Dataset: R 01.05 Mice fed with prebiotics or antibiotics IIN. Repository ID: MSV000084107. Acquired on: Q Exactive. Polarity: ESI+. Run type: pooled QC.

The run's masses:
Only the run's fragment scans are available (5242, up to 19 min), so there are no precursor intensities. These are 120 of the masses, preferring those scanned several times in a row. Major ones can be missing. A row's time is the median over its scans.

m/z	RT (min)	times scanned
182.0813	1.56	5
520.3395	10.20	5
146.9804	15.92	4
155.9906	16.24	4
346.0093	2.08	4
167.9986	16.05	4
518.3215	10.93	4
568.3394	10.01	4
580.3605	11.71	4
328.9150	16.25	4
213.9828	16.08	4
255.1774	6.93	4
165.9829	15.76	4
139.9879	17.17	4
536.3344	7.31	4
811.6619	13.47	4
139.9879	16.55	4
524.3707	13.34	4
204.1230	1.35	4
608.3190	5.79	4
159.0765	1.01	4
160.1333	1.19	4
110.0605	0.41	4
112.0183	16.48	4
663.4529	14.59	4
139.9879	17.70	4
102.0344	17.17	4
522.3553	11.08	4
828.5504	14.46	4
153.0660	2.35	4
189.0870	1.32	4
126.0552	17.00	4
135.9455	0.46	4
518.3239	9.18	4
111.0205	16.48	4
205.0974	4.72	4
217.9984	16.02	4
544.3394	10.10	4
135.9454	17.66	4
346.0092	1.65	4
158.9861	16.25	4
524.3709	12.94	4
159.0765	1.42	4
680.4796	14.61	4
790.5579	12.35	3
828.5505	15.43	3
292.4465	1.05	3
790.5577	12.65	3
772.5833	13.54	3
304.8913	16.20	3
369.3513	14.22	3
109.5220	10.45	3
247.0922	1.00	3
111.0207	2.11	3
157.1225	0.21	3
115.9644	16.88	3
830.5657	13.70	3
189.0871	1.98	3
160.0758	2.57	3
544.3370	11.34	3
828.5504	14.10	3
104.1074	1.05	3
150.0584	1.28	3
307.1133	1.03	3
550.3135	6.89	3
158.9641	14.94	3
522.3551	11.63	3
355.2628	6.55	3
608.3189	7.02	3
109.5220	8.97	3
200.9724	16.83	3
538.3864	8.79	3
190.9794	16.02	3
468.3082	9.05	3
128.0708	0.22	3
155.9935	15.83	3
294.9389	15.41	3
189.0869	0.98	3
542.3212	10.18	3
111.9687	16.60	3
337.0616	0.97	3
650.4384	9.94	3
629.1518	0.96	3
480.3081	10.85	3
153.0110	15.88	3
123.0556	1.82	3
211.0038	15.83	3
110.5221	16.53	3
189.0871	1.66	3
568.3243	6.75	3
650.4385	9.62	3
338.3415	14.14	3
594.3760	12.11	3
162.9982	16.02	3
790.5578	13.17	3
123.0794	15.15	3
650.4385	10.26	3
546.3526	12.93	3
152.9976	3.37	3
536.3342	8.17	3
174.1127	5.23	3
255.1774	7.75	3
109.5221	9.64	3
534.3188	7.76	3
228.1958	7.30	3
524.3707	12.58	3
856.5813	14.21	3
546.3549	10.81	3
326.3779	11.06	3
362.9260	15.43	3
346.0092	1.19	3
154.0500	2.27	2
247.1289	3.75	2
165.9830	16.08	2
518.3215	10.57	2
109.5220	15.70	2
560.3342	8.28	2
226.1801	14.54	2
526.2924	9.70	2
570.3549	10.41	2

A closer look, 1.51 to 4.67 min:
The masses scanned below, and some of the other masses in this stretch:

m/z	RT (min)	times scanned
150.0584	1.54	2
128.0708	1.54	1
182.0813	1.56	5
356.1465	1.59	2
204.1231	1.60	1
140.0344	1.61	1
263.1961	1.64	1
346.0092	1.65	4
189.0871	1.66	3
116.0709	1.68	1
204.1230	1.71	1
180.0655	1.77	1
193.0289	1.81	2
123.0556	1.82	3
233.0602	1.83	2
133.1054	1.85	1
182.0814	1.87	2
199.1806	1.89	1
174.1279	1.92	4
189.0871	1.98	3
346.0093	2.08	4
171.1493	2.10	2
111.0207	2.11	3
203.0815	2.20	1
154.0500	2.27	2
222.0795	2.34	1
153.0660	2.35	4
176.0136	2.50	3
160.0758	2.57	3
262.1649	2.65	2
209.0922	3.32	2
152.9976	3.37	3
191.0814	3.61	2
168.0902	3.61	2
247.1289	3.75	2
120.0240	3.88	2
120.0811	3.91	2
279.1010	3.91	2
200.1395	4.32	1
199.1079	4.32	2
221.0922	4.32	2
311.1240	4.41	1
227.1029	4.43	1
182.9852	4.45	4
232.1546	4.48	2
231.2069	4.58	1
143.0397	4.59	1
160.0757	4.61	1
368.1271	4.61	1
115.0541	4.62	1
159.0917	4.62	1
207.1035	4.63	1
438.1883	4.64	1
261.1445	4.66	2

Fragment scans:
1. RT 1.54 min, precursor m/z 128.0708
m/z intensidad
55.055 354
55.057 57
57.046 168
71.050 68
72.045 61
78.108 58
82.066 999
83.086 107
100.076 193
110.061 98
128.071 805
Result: Composition C6H10NO2+; not identified further. Estimated probability 1.00.
Peaks:
128.071: precursor
110.061: C6H8NO+
100.076: C5H10NO+
82.066: C5H8N+
72.045: C3H6NO+
71.050: C4H7O+
55.055: C4H7+

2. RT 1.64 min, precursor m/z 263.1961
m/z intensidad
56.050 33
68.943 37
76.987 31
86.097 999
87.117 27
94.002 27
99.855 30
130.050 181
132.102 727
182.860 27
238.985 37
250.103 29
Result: Composition C12H27N2O4+; not identified further. Estimated probability 1.00.
Peaks:
132.102: C6H14NO2+
130.050: C5H8NO3+
86.097: C5H12N+

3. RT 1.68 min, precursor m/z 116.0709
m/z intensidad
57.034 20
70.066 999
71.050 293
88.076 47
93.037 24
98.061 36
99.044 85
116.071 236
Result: Composition C5H10NO2+; not identified further. Estimated probability 1.00.
Peaks:
116.071: precursor
99.044: C5H7O2+
88.076: C4H10NO+
71.050: C4H7O+
70.066: C4H8N+

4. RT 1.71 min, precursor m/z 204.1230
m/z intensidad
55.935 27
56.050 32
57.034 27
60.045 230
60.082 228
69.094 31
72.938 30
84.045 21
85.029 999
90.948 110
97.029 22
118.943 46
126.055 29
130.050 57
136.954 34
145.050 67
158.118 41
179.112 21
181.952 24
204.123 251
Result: Composition C9H18NO4+; not identified further. Estimated probability 1.00.
Peaks:
204.123: precursor
158.118: C8H16NO2+
145.050: C6H9O4+
130.050: C5H8NO3+
85.029: C4H5O2+
60.082: C3H10N+
60.045: C2H6NO+

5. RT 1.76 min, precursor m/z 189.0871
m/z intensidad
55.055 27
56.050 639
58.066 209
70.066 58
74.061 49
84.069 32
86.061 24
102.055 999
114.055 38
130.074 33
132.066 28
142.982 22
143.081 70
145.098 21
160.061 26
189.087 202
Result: Composition C7H13N2O4+; not identified further. Possibly formed in the source. Estimated probability 1.00.
Peaks:
189.087: precursor
143.081: C6H11N2O2+
102.055: C4H8NO2+
74.061: C3H8NO+
70.066: C4H8N+
58.066: C3H8N+
56.050: C3H6N+

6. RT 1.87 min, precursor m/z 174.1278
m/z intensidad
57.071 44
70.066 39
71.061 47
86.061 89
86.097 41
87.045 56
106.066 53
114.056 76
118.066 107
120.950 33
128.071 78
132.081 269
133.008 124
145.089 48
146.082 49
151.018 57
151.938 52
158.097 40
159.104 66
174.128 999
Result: Composition C12H16N+; not identified further. Estimated probability 0.98.
Peaks:
174.128: precursor
159.104: C11H13N+•
158.097: C11H12N+
145.089: C10H11N+•
132.081: C9H10N+
118.066: C8H8N+
106.066: C7H8N+
86.097: C5H12N+
70.066: C4H8N+
57.071: C4H9+
Chance of each structure for C12H15N [M+H]+:
38% 2,2,4-Trimethyl-1,2-dihydroquinoline, CC1=CC(C)(C)Nc2ccccc21
62% none of these

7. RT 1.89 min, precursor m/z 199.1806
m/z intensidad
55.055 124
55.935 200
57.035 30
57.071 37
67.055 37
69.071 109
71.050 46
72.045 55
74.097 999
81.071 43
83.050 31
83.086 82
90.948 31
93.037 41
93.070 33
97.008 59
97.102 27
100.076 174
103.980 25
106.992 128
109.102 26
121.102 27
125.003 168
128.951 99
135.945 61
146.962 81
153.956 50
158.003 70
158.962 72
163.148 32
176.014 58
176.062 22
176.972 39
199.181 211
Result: C11H23N2O+; most likely C11H22N2O as [M+H]+. No structure assigned. Estimated probability 0.94.
Peaks:
199.181: precursor
100.076: C5H10NO+
83.086: C6H11+
81.071: C6H9+
74.097: C4H12N+
72.045: C3H6NO+
71.050: C4H7O+
69.071: C5H9+
55.055: C4H7+
Chance of each structure for C11H22N2O [M+H]+:
45% 3-cyclohexyl-1,1-diethylurea, CCN(CC)C(=O)NC1CCCCC1
55% none of these

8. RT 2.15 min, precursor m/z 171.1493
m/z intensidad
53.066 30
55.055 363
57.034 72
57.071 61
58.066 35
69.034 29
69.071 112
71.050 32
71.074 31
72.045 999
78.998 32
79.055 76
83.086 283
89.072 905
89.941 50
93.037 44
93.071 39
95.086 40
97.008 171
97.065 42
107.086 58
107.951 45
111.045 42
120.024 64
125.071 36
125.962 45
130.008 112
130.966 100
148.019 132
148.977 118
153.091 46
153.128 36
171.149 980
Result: C9H19N2O+; most likely C9H18N2O as [M+H]+. No structure assigned. Estimated probability 0.90.
Peaks:
171.149: precursor
107.086: C8H11+
97.065: C6H9O+
89.072: C3H9N2O+
83.086: C6H11+
79.055: C6H7+
72.045: C3H6NO+
69.071: C5H9+
57.071: C4H9+
57.034: C3H5O+
55.055: C4H7+
Chance of each structure for C9H18N2O [M+H]+:
37% 3-Cyclohexyl-1,1-dimethylurea, CN(C)C(=O)NC1CCCCC1
63% none of these

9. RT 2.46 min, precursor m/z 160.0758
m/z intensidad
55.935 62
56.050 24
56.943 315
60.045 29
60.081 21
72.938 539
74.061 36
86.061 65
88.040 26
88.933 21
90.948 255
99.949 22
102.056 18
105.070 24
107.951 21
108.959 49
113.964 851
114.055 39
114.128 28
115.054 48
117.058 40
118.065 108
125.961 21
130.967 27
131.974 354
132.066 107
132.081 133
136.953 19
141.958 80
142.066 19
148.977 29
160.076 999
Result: Composition C10H10NO+; not identified further. This scan alone may not settle the call. Some main peaks are unassigned, so the spectrum may be mixed.

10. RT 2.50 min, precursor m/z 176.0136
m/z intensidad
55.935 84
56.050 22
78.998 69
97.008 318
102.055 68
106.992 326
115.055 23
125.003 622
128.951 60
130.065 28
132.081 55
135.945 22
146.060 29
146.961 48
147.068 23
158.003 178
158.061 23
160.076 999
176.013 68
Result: Mass differences fit H2O to 158.003. No confident formula. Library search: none.

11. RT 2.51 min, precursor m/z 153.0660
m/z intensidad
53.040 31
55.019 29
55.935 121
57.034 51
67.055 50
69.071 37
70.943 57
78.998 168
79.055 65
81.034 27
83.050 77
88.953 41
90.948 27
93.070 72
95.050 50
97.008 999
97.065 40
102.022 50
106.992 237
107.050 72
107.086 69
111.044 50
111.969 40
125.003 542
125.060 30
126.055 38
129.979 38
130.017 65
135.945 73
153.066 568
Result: Composition C7H9N2O2+; not identified further. This scan alone may not settle the call. Some main peaks are unassigned, so the spectrum may be mixed.

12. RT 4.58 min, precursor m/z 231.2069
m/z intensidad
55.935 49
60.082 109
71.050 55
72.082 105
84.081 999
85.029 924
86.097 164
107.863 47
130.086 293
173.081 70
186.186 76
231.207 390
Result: Best ion formula, uncertain: C12H27N2O2+. The call may need more than this one scan. Estimated probability 0.84.
Peaks:
231.207: precursor
186.186: C11H24NO+
130.086: C6H12NO2+
86.097: C5H12N+
85.029: C4H5O2+
84.081: C5H10N+
72.082: C4H10N+
71.050: C4H7O+
60.082: C3H10N+
Chance of each structure for C12H26N2O2 [M+H]+:
15% 2-amino-6-(dipropylamino)hexanoic acid, CCCN(CCC)CCCCC(N)C(=O)O
14% 2-amino-6-(hexylamino)hexanoic acid, CCCCCCNCCCCC(N)C(=O)O
71% none of these

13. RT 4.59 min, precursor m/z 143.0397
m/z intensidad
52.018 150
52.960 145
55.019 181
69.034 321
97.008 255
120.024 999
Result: Low-mass fragments fit 69.034 C4H5O+, 52.018 C3H2N+. No confident formula. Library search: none.

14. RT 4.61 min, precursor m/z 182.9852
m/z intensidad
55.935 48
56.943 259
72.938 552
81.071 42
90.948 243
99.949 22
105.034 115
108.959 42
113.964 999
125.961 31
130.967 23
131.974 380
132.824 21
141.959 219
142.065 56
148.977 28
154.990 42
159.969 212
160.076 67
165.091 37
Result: Reads as inorganic or metal-containing ion. Estimated probability 0.80.

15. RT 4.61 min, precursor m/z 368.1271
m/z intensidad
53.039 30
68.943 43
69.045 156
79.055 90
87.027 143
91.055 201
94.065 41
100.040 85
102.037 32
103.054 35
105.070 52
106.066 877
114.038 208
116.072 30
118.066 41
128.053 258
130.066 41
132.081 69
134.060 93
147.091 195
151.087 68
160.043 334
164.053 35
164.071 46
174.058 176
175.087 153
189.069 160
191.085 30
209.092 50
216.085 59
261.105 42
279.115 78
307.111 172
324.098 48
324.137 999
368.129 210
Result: C16H22N3O5S+; most likely C16H21N3O5S as [M+H]+. No structure assigned. Estimated probability 0.97.
Peaks:
368.129: precursor
216.085: C13H14NS+
175.087: C10H11N2O+
174.058: C7H12NO2S+
164.071: C9H10NO2+
160.043: C6H10NO2S+
151.087: C8H11N2O+
147.091: C9H11N2+
134.060: C8H8NO+
132.081: C9H10N+
130.066: C9H8N+
128.053: C6H10NS+
118.066: C8H8N+
114.038: C5H8NS+
106.066: C7H8N+
105.070: C8H9+
100.040: C4H6NO2+
94.065: C6H8N+
91.055: C7H7+
87.027: C4H7S+
79.055: C6H7+
69.045: C3H5N2+
Chance of each structure for C16H21N3O5S [M+H]+:
45% CC1(C)SC(C(NC(=O)C(N)c2ccccc2)C(=O)O)NC1C(=O)O
4% CC(C)(S)C(N=CC(NC(=O)C(N)c1ccccc1)C(=O)O)C(=O)O (in silico)
51% none of these

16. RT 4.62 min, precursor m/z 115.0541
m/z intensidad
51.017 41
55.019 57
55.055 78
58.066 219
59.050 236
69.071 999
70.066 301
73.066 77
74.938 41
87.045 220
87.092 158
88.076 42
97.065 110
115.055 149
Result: No confident formula. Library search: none.

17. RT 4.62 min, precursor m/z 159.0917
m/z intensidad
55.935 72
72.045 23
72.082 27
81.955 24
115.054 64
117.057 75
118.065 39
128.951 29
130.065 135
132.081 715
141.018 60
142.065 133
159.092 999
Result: C10H11N2+; most likely C10H10N2 as [M+H]+. No structure assigned. Estimated probability 0.81.
Peaks:
159.092: precursor
142.065: C10H8N+
132.081: C9H10N+
130.065: C9H8N+
118.065: C8H8N+
117.057: C8H7N+•
115.054: C9H7+
Chance of each structure for C10H10N2 [M+H]+:
15% 1,2,3,4-tetrahydropyrrolo[2,3-b]indole, c1ccc2c3c([nH]c2c1)NCC3
85% none of these

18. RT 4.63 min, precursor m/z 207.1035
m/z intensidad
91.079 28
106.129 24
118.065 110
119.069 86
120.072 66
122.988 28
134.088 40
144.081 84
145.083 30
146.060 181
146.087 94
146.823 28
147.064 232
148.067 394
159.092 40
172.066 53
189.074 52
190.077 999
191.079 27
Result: Composition C11H13N2O2+; not identified further. The selected precursor is its M+2 isotope peak.

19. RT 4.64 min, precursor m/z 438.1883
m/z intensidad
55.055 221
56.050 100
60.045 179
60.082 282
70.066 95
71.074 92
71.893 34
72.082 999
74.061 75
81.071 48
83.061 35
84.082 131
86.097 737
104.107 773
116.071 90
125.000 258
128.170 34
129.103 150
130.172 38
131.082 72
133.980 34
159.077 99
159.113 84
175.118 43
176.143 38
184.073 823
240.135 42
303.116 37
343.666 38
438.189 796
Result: Low-mass fragments fit 159.077 C6H11N2O3+, 131.082 C5H11N2O2+, 129.103 C6H13N2O+, 116.071 C5H10NO2+, 104.107 C5H14NO+, 86.097 C5H12N+, 84.082 C5H10N+, 74.061 C3H8NO+, 72.082 C4H10N+, 70.066 C4H8N+, 60.082 C3H10N+, 60.045 C2H6NO+, 56.050 C3H6N+, 55.055 C4H7+. Ranked ion formulas (unconfirmed): C21H24N7O4+, score 0.12. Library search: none.

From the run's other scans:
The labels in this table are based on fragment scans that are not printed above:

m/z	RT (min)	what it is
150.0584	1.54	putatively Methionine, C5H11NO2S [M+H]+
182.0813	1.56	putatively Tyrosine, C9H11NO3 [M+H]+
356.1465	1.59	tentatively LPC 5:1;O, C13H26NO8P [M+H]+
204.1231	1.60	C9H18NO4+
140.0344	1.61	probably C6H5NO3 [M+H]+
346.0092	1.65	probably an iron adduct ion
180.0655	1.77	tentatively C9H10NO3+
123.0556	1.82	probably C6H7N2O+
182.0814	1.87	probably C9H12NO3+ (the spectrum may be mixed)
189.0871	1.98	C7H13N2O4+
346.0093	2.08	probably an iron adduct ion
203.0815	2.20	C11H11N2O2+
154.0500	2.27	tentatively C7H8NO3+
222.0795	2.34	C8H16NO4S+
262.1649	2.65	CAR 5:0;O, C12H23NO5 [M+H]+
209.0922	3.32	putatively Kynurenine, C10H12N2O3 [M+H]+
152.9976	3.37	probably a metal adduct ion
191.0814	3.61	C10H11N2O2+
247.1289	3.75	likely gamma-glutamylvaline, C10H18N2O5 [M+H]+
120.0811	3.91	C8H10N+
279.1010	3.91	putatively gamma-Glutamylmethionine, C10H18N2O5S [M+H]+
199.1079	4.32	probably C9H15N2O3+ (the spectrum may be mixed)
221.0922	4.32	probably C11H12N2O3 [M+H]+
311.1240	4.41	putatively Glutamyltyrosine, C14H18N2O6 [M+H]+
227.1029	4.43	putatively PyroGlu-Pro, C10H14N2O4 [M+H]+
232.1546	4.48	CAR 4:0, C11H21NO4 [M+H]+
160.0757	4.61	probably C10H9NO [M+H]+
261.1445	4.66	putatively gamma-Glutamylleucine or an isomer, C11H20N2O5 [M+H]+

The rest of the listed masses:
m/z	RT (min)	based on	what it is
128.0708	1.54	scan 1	C6H10NO2+
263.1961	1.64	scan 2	C12H27N2O4+
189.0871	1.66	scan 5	C7H13N2O4+
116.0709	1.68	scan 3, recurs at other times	C5H10NO2+ (perhaps background, or a peak's tail)
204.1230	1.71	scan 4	C9H18NO4+
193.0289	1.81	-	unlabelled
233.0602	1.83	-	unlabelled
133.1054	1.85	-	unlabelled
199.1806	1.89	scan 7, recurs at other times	probably C11H22N2O [M+H]+ (perhaps background, or a peak's tail)
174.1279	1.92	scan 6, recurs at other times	C12H16N+ (perhaps background, or a peak's tail)
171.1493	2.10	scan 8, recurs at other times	probably C9H18N2O [M+H]+ (perhaps background, or a peak's tail)
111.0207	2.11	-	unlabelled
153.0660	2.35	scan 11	probably C7H9N2O2+ (the spectrum may be mixed)
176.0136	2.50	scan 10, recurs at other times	unlabelled (perhaps background, or a peak's tail)
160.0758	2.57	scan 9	probably C10H10NO+ (the spectrum may be mixed)
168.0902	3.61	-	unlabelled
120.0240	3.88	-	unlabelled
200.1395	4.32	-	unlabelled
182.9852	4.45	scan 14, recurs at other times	probably an inorganic or metal-containing ion (perhaps background, or a peak's tail)
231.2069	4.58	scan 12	tentatively C12H27N2O2+
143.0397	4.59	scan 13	unlabelled
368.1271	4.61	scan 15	probably C16H21N3O5S [M+H]+
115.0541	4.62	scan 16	unlabelled
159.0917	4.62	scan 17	probably C10H10N2 [M+H]+
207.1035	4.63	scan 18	perhaps an isotope peak of C11H13N2O2+
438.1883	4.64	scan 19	unlabelled